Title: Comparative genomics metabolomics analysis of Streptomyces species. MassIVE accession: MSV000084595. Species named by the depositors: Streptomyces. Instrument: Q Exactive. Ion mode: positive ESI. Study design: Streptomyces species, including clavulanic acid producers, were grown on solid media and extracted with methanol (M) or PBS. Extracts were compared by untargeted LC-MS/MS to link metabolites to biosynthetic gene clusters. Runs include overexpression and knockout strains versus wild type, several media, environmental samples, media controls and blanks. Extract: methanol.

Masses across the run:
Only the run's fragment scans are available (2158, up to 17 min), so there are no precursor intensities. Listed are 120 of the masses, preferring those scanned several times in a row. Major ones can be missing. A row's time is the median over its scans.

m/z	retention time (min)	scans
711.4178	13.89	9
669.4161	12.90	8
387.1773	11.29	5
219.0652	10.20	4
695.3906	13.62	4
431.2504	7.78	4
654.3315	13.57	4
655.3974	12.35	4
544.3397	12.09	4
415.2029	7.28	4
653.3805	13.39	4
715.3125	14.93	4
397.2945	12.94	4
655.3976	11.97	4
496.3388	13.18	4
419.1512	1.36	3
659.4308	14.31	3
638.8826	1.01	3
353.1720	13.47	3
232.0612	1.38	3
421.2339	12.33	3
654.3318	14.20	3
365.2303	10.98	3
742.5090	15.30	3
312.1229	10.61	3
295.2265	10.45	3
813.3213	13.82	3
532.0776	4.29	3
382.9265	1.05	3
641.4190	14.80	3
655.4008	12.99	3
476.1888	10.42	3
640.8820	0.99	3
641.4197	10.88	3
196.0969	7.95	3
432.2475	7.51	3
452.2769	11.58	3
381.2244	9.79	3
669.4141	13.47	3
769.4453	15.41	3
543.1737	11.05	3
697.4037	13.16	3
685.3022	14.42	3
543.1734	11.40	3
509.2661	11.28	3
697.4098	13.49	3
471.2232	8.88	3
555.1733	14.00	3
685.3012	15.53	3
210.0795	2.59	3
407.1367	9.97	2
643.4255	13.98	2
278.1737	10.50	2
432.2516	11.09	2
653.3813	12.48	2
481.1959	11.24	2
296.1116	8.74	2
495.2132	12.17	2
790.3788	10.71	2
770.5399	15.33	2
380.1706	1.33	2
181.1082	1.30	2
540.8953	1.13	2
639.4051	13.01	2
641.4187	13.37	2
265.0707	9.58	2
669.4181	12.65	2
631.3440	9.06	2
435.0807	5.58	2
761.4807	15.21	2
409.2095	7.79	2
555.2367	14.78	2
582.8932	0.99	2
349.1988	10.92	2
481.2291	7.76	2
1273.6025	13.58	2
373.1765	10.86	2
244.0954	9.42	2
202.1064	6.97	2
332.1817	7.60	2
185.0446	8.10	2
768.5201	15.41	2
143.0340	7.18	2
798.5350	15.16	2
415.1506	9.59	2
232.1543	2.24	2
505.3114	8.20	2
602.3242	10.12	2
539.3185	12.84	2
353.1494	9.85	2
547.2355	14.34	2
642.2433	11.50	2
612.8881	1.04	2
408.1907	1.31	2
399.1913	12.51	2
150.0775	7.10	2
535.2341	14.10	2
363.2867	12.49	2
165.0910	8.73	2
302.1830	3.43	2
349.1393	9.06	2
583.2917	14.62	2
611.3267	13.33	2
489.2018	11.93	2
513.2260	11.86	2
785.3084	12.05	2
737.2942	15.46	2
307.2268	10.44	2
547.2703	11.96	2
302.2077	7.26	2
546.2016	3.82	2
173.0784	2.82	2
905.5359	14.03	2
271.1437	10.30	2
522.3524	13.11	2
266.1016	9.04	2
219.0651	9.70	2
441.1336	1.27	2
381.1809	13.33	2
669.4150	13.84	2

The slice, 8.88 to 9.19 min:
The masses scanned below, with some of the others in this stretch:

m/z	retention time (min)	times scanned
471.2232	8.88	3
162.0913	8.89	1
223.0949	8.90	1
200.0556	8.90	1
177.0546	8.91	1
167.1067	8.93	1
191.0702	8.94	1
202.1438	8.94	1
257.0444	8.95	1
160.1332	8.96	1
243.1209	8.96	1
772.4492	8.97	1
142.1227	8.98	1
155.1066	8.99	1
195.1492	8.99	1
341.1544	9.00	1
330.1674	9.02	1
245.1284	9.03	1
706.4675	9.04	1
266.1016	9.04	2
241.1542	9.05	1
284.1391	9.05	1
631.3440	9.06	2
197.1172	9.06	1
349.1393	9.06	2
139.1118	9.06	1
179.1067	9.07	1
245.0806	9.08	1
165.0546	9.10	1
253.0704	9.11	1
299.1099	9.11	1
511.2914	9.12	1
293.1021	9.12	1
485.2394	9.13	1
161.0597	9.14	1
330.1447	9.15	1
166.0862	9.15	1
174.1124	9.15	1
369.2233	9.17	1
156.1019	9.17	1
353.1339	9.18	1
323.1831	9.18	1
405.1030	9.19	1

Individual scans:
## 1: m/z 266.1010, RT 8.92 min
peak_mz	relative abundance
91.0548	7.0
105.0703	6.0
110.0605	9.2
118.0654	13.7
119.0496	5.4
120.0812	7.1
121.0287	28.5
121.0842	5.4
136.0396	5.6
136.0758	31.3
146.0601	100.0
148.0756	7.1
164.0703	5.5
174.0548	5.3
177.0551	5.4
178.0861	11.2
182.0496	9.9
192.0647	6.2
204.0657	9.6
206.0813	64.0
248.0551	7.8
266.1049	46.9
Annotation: Mass differences fit C2H4O2 to 206.0813. Small ions: 148.0756 C9H10NO+, 146.0601 C9H8NO+, 136.0758 C8H10NO+, 120.0812 C8H10N+, 118.0654 C8H8N+, 110.0605 C6H8NO+, 105.0703 C8H9+, 91.0548 C7H7+. Possible markers: 136.0758 (tyrosine immonium). Formula: undetermined. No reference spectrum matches.

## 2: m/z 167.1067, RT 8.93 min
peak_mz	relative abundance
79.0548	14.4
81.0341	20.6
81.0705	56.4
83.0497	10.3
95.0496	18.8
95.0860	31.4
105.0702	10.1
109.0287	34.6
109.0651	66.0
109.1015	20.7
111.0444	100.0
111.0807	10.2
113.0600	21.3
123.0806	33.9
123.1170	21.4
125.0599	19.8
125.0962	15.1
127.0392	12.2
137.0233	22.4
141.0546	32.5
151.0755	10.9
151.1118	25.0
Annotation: C10H15O2+; most likely C10H14O2 as [M+H]+. No structure assigned.
Peaks: 151.0755 = C9H11O2+; 125.0962 = C8H13O+; 125.0599 = C7H9O2+; 123.1170 = C9H15+; 123.0806 = C8H11O+; 113.0600 = C6H9O2+; 111.0807 = C7H11O+; 111.0444 = C6H7O2+; 109.1015 = C8H13+; 109.0651 = C7H9O+; 109.0287 = C6H5O2+; 105.0702 = C8H9+; 95.0860 = C7H11+; 95.0496 = C6H7O+; 83.0497 = C5H7O+; 81.0705 = C6H9+; 81.0341 = C5H5O+; 79.0548 = C6H7+

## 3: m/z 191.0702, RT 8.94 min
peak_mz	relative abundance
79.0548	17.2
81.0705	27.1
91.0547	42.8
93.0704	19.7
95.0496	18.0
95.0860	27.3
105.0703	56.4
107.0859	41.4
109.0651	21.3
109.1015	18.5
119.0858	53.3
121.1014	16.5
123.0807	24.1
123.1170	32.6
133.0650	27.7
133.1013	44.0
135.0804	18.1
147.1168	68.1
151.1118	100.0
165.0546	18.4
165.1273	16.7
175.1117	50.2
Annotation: The ion is C11H11O3+.

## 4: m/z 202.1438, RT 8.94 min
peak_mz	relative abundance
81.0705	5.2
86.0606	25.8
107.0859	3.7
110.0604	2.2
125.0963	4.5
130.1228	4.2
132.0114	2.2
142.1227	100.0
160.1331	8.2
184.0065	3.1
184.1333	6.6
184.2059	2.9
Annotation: C10H20NO3+; most likely C10H19NO3 as [M+H]+. No structure assigned.
Peaks: 184.1333 = C10H18NO2+; 160.1331 = C8H18NO2+; 142.1227 = C8H16NO+; 130.1228 = C7H16NO+; 125.0963 = C8H13O+; 86.0606 = C4H8NO+; 81.0705 = C6H9+

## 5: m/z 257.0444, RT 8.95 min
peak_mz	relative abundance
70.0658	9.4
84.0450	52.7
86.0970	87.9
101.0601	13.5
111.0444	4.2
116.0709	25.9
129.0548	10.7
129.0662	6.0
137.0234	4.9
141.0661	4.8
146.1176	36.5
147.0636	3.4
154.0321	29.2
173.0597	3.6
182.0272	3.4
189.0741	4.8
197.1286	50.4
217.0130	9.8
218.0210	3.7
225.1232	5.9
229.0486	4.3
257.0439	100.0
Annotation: Small ions: 141.0661 C6H9N2O2+, 137.0234 C7H5O3+, 129.0662 C5H9N2O2+, 129.0548 C6H9O3+, 116.0709 C5H10NO2+, 101.0601 C5H9O2+, 84.0450 C4H6NO+, 70.0658 C4H8N+. Possible markers: 84.0450 (glutamate or glutamine fragment). Formula: undetermined. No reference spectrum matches.

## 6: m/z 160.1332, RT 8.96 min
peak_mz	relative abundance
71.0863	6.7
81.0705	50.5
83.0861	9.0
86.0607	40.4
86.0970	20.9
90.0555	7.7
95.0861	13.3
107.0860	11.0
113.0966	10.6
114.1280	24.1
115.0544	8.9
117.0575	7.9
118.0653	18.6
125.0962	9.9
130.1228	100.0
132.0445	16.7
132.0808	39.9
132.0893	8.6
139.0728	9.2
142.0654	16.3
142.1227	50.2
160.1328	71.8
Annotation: The ion is C8H18NO2+.
Peaks: 160.1328 = C8H18NO2+ (precursor); 142.1227 = C8H16NO+; 130.1228 = C7H16NO+; 125.0962 = C8H13O+; 114.1280 = C7H16N+; 113.0966 = C7H13O+; 107.0860 = C8H11+; 95.0861 = C7H11+; 90.0555 = C3H8NO2+; 86.0970 = C5H12N+; 86.0607 = C4H8NO+; 83.0861 = C6H11+; 81.0705 = C6H9+; 71.0863 = C5H11+

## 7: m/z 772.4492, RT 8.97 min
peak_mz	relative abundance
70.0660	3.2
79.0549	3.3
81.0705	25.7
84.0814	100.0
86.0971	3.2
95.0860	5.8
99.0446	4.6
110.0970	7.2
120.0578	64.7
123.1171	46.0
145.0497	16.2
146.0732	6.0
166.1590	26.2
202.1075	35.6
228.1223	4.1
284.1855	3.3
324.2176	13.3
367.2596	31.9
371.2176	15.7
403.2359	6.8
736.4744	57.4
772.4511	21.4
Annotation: Mass differences fit HCl to 736.4744. Small ions: 166.1590 C11H20N+, 145.0497 C6H9O4+, 123.1171 C9H15+, 110.0970 C7H12N+, 95.0860 C7H11+, 84.0814 C5H10N+, 81.0705 C6H9+. Possible markers: 84.0814 (lysine or pipecolate immonium). Formula: undetermined. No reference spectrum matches.

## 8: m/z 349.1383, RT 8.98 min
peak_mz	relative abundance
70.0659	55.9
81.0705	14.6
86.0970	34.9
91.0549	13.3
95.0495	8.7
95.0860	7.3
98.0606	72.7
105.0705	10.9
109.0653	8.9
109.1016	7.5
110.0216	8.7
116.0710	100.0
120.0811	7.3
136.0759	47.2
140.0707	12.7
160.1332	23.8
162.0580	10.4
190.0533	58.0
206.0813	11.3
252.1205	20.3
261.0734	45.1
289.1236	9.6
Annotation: Best ion formula, uncertain: C17H21N2O6+. A better scan would help confirm this.
Peaks: 206.0813 = C11H12NO3+; 140.0707 = C7H10NO2+; 136.0759 = C8H10NO+; 120.0811 = C8H10N+; 116.0710 = C5H10NO2+; 109.1016 = C8H13+; 109.0653 = C7H9O+; 105.0705 = C8H9+; 98.0606 = C5H8NO+; 95.0860 = C7H11+; 95.0495 = C6H7O+; 91.0549 = C7H7+; 86.0970 = C5H12N+; 81.0705 = C6H9+; 70.0659 = C4H8N+

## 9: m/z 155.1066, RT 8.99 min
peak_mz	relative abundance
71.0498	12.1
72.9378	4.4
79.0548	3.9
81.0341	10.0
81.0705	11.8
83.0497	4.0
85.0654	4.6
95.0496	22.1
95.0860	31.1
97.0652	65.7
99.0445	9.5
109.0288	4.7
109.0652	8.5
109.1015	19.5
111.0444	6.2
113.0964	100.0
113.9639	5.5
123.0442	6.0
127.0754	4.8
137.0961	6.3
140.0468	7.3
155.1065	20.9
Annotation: The ion is C9H15O2+.
Peaks: 155.1065 = C9H15O2+ (precursor); 137.0961 = C9H13O+; 127.0754 = C7H11O2+; 113.0964 = C7H13O+; 111.0444 = C6H7O2+; 109.1015 = C8H13+; 109.0652 = C7H9O+; 99.0445 = C5H7O2+; 97.0652 = C6H9O+; 95.0860 = C7H11+; 95.0496 = C6H7O+; 85.0654 = C5H9O+; 83.0497 = C5H7O+; 81.0705 = C6H9+; 81.0341 = C5H5O+; 71.0498 = C4H7O+

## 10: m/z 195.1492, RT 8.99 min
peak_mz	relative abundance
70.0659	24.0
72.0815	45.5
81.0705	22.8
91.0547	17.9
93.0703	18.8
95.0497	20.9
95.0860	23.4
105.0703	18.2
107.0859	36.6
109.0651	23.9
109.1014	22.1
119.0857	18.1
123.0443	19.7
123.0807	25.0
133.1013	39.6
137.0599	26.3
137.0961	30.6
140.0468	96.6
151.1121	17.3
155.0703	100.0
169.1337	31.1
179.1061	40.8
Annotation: The ion is C11H19N2O+. A better scan would help confirm this.
Peaks: 169.1337 = C9H17N2O+; 151.1121 = C10H15O+; 137.0961 = C9H13O+; 133.1013 = C10H13+; 123.0807 = C8H11O+; 119.0857 = C9H11+; 109.1014 = C8H13+; 109.0651 = C7H9O+; 107.0859 = C8H11+; 105.0703 = C8H9+; 95.0860 = C7H11+; 95.0497 = C6H7O+; 93.0703 = C7H9+; 91.0547 = C7H7+; 81.0705 = C6H9+; 72.0815 = C4H10N+; 70.0659 = C4H8N+

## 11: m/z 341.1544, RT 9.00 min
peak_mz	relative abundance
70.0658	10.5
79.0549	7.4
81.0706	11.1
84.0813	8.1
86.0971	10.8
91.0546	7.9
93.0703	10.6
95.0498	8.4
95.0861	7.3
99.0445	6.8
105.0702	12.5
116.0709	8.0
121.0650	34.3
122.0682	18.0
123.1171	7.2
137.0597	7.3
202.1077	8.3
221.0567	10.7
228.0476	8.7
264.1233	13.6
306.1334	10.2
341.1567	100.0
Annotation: Small ions: 123.1171 C9H15+, 121.0650 C8H9O+, 116.0709 C5H10NO2+, 105.0702 C8H9+, 99.0445 C5H7O2+, 95.0861 C7H11+, 95.0498 C6H7O+, 93.0703 C7H9+, 91.0546 C7H7+, 86.0971 C5H12N+, 84.0813 C5H10N+, 79.0549 C6H7+, 70.0658 C4H8N+. Possible markers: 91.0546 (benzyl or tropylium), 86.0971 (leucine or isoleucine immonium), 84.0813 (lysine or pipecolate immonium). Formula: undetermined. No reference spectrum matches.

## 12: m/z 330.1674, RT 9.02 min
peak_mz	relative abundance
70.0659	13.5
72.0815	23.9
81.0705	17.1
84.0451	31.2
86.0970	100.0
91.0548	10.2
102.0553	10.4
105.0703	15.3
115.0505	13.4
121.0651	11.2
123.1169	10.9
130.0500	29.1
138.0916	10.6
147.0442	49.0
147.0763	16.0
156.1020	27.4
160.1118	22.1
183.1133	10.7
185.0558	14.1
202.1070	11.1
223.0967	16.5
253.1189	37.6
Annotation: Best ion formula, uncertain: C17H25NNaO4+.
Peaks: 223.0967 = C12H15O4+; 202.1070 = C9H16NO4+; 160.1118 = C11H14N+; 156.1020 = C8H14NO2+; 147.0442 = C9H7O2+; 138.0916 = C8H12NO+; 130.0500 = C5H8NO3+; 123.1169 = C9H15+; 121.0651 = C8H9O+; 105.0703 = C8H9+; 102.0553 = C4H8NO2+; 91.0548 = C7H7+; 86.0970 = C5H12N+; 84.0451 = C4H6NO+; 81.0705 = C6H9+; 72.0815 = C4H10N+; 70.0659 = C4H8N+

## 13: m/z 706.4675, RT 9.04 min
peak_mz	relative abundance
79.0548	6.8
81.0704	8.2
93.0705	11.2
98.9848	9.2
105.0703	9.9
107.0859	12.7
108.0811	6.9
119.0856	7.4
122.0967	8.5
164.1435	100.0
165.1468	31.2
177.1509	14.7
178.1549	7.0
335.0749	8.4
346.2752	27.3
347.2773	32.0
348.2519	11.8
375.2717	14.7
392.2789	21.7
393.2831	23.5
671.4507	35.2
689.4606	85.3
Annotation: C43H64NO7+; most likely C43H63NO7 as [M+H]+. No structure assigned.

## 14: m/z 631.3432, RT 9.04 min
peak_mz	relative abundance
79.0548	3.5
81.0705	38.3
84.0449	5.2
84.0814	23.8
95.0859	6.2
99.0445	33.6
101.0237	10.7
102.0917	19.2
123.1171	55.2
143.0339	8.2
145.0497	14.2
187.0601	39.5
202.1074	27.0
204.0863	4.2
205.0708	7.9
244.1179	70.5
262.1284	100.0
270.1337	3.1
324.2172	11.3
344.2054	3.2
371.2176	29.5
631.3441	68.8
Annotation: Small ions: 145.0497 C6H9O4+, 123.1171 C9H15+, 102.0917 C5H12NO+, 101.0237 C4H5O3+, 99.0445 C5H7O2+, 95.0859 C7H11+, 84.0814 C5H10N+, 84.0449 C4H6NO+, 81.0705 C6H9+. Possible markers: 84.0814 (lysine or pipecolate immonium). Formula candidates: C30H51N2O12+ 0.37. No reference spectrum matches.

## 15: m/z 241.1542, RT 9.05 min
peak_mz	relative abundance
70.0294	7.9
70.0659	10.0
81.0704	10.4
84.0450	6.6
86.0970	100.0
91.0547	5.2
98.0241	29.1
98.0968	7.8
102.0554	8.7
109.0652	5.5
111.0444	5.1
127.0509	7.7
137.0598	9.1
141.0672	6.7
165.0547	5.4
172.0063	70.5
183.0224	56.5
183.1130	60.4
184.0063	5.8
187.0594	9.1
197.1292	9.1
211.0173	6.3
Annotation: Best ion formula, uncertain: C12H21N2O3+. A better scan would help confirm this.
Peaks: 197.1292 = C10H17N2O2+; 183.1130 = C9H15N2O2+; 141.0672 = C6H9N2O2+; 137.0598 = C8H9O2+; 127.0509 = C5H7N2O2+; 111.0444 = C6H7O2+; 109.0652 = C7H9O+; 102.0554 = C4H8NO2+; 98.0968 = C6H12N+; 98.0241 = C4H4NO2+; 91.0547 = C7H7+; 86.0970 = C5H12N+; 84.0450 = C4H6NO+; 81.0704 = C6H9+; 70.0659 = C4H8N+; 70.0294 = C3H4NO+

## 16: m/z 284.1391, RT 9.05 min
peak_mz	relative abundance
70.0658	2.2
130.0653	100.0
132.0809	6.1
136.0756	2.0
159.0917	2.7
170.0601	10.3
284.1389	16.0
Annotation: C16H17N3O2, seen as [M+H]+. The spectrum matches cyclo(L-Trp-L-Pro), O=C1NC(Cc2c[nH]c3ccccc23)C(=O)N2CCCC12 (MSI level 2).
Peaks: 284.1389 = C16H18N3O2+ (precursor); 170.0601 = C11H8NO+; 159.0917 = C10H11N2+ tryptophan immonium; 132.0809 = C9H10N+ (*Cc1c[nH]c2ccccc12); 130.0653 = C9H8N+ indolylmethyl (quinolinium); 70.0658 = C4H8N+ pyrrolinium (proline/pyrrolidine immonium)

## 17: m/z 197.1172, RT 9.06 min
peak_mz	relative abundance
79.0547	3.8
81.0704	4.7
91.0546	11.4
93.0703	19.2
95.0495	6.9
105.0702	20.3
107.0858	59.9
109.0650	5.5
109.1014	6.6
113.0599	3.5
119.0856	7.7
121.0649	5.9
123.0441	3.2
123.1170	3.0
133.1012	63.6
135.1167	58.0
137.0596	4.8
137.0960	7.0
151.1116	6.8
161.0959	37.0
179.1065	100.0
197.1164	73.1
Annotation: Loliolide, C11H16O3, [M+H]+, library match (level 2). SMILES CC12CC(O)CC(C)(C)C1=CC(=O)O2.
Peaks: 197.1164 = C11H17O3+ (precursor); 179.1065 = C11H15O2+; 161.0959 = C11H13O+; 151.1116 = C10H15O+; 137.0960 = C9H13O+; 137.0596 = C8H9O2+; 135.1167 = C10H15+; 133.1012 = C10H13+; 123.1170 = C9H15+; 123.0441 = C7H7O2+; 121.0649 = C8H9O+; 119.0856 = C9H11+; 113.0599 = C6H9O2+; 109.1014 = C8H13+; 109.0650 = C7H9O+; 107.0858 = C8H11+; 105.0702 = C8H9+; 95.0495 = C6H7O+; 93.0703 = C7H9+; 91.0546 = C7H7+; 81.0704 = C6H9+; 79.0547 = C6H7+

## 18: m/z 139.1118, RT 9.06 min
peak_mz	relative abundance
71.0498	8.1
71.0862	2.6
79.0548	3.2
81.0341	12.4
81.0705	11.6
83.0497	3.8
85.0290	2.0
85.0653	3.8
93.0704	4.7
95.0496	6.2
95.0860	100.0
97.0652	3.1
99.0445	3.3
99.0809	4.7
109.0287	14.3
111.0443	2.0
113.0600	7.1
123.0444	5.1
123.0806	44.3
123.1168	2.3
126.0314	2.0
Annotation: The ion is C9H15O+.
Peaks: 123.0806 = C8H11O+; 99.0809 = C6H11O+; 95.0860 = C7H11+; 95.0496 = C6H7O+; 93.0704 = C7H9+; 81.0705 = C6H9+; 81.0341 = C5H5O+; 71.0498 = C4H7O+

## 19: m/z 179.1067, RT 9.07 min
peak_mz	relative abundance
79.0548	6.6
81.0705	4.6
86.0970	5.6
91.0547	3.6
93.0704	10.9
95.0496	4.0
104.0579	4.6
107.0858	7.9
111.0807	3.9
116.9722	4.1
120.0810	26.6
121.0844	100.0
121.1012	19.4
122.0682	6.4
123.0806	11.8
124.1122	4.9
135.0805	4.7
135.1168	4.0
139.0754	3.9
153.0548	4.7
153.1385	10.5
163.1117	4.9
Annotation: Small ions: 123.0806 C8H11O+, 121.1012 C9H13+, 120.0810 C8H10N+, 107.0858 C8H11+, 93.0704 C7H9+, 86.0970 C5H12N+, 79.0548 C6H7+. Possible markers: 120.0810 (phenylalanine immonium). Formula: undetermined. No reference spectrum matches.

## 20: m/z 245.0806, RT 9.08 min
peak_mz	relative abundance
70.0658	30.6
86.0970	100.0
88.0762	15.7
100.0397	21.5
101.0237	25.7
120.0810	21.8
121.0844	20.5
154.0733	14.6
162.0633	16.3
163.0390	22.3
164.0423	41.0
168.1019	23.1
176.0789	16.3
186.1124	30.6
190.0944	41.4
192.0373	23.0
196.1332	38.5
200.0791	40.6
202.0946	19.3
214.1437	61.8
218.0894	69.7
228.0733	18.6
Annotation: Small ions: 101.0237 C4H5O3+, 100.0397 C4H6NO2+, 88.0762 C4H10NO+, 86.0970 C5H12N+. Possible markers: 86.0970 (leucine or isoleucine immonium). Formula: undetermined. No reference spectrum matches.

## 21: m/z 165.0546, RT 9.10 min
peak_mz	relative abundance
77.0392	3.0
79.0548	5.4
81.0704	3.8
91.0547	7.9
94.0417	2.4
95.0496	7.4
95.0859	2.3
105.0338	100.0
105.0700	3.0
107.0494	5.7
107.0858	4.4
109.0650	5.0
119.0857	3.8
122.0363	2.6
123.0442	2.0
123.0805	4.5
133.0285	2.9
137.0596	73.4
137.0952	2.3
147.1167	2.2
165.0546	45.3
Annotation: The ion is C9H9O3+.
Peaks: 165.0546 = C9H9O3+ (precursor); 137.0596 = C8H9O2+; 109.0650 = C7H9O+; 107.0494 = C7H7O+; 105.0338 = C7H5O+; 95.0496 = C6H7O+; 91.0547 = C7H7+; 79.0548 = C6H7+

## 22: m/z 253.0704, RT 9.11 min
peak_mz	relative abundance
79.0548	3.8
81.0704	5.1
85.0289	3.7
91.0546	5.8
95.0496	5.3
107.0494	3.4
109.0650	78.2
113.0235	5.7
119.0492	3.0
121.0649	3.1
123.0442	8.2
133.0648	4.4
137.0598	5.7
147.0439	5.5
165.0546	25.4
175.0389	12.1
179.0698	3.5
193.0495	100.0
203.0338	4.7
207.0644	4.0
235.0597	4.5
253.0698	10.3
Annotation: C12H13O6+; most likely C12H12O6 as [M+H]+. No structure assigned.
Peaks: 253.0698 = C12H13O6+ (precursor); 203.0338 = C11H7O4+; 193.0495 = C10H9O4+; 175.0389 = C10H7O3+; 165.0546 = C9H9O3+; 147.0439 = C9H7O2+; 137.0598 = C8H9O2+; 133.0648 = C9H9O+; 123.0442 = C7H7O2+; 113.0235 = C5H5O3+; 109.0650 = C7H9O+; 95.0496 = C6H7O+; 91.0546 = C7H7+; 81.0704 = C6H9+

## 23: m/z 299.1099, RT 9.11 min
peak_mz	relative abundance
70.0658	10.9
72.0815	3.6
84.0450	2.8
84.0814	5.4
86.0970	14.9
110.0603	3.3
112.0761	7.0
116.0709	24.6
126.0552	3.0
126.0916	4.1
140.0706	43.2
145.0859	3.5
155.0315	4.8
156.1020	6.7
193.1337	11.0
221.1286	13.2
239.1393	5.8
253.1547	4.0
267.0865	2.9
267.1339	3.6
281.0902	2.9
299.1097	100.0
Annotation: Small ions: 156.1020 C8H14NO2+, 145.0859 C7H13O3+, 140.0706 C7H10NO2+, 126.0916 C7H12NO+, 126.0552 C6H8NO2+, 116.0709 C5H10NO2+, 112.0761 C6H10NO+, 110.0603 C6H8NO+, 86.0970 C5H12N+, 84.0814 C5H10N+, 84.0450 C4H6NO+. Possible markers: 86.0970 (leucine or isoleucine immonium). Formula: undetermined. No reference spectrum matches.

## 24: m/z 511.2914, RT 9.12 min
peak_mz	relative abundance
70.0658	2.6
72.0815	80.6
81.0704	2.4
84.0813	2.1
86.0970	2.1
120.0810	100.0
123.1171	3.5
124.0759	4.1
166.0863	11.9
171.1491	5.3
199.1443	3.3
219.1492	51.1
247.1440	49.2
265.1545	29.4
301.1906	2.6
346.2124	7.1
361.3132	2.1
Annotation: [M+H]+ of C28H38N4O5; probably Bilaid A, CC(C)C(NC(=O)C(N)Cc1ccccc1)C(=O)NC(C(=O)NC(Cc1ccccc1)C(=O)O)C(C)C or a near isomer.
Peaks: 346.2124 = C19H28N3O3+; 265.1545 = C14H21N2O3+; 247.1440 = C14H19N2O2+; 219.1492 = C13H19N2O+; 171.1491 = C9H19N2O+; 166.0863 = C9H12NO2+; 124.0759 = C7H10NO+; 120.0810 = C8H10N+; 72.0815 = C4H10N+

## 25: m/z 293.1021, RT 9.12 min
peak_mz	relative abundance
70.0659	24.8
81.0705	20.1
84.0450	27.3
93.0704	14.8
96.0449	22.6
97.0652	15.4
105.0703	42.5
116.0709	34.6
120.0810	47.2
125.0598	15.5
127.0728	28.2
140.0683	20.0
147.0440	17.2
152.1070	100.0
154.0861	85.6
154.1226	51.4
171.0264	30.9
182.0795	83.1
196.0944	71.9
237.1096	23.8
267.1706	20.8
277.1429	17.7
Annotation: Mass differences fit C6H10O4 to 147.0440. Small ions: 125.0598 C7H9O2+, 120.0810 C8H10N+, 116.0709 C5H10NO2+, 105.0703 C8H9+, 97.0652 C6H9O+, 96.0449 C5H6NO+, 93.0704 C7H9+, 84.0450 C4H6NO+, 81.0705 C6H9+. Possible markers: 120.0810 (phenylalanine immonium), 84.0450 (glutamate or glutamine fragment). Formula: undetermined. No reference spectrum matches.

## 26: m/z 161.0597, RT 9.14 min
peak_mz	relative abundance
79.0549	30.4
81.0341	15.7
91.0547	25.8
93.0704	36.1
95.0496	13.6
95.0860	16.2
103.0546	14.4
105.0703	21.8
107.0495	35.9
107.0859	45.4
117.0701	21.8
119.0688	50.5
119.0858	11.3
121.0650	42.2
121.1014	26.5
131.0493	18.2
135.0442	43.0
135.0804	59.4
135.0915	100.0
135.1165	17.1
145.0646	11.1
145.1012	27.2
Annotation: The ion is C10H9O2+. Much of the strong signal is not assigned to this ion.

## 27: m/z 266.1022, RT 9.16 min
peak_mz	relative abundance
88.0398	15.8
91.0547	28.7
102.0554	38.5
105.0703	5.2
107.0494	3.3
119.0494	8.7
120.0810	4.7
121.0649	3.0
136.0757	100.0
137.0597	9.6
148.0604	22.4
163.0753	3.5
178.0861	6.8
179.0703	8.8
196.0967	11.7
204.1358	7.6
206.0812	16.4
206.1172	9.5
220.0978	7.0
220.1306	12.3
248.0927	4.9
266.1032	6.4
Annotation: C13H16NO5+; most likely C13H15NO5 as [M+H]+. No structure assigned.
Peaks: 266.1032 = C13H16NO5+ (precursor); 248.0927 = C13H14NO4+; 220.0978 = C12H14NO3+; 206.0812 = C11H12NO3+; 196.0967 = C10H14NO3+; 179.0703 = C10H11O3+; 178.0861 = C10H12NO2+; 148.0604 = C5H10NO4+; 137.0597 = C8H9O2+; 136.0757 = C8H10NO+; 120.0810 = C8H10N+; 119.0494 = C8H7O+; 105.0703 = C8H9+; 102.0554 = C4H8NO2+; 91.0547 = C7H7+; 88.0398 = C3H6NO2+

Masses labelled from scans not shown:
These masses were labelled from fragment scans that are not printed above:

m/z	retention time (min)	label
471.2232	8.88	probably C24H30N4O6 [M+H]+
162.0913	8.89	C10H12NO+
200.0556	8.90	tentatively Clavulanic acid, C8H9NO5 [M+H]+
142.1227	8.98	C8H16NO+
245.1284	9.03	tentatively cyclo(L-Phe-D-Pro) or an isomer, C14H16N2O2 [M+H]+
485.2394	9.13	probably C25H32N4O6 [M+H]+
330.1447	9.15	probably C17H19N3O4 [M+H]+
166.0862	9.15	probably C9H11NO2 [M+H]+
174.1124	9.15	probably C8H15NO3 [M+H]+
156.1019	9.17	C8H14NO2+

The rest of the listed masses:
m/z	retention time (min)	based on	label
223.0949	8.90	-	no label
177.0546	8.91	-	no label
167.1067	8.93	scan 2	probably C10H14O2 [M+H]+
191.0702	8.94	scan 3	probably C11H11O3+
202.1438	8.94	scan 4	probably C10H19NO3 [M+H]+
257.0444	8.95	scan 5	no label
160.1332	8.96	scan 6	C8H18NO2+
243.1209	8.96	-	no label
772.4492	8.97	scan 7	no label
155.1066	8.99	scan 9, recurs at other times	C9H15O2+ (perhaps background, or a peak's tail)
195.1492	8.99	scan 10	probably C11H19N2O+
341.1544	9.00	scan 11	no label
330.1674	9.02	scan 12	tentatively C17H25NNaO4+
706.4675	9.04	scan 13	probably C43H63NO7 [M+H]+
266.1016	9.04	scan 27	probably C13H15NO5 [M+H]+
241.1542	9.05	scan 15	tentatively C12H21N2O3+
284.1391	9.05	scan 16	putatively cyclo(L-Trp-L-Pro), C16H17N3O2 [M+H]+
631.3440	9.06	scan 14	no label
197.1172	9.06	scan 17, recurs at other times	putatively Loliolide, C11H16O3 [M+H]+ (perhaps background, or a peak's tail)
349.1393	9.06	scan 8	tentatively C17H21N2O6+
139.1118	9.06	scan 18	C9H15O+
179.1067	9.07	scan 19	no label
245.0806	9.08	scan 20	no label
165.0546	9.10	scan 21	C9H9O3+
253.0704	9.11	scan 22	probably C12H12O6 [M+H]+
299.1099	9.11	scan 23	no label
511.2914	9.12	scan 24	likely Bilaid A or an isomer, C28H38N4O5 [M+H]+
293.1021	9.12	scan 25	no label
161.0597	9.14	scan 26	probably C10H9O2+ (the spectrum may be mixed)
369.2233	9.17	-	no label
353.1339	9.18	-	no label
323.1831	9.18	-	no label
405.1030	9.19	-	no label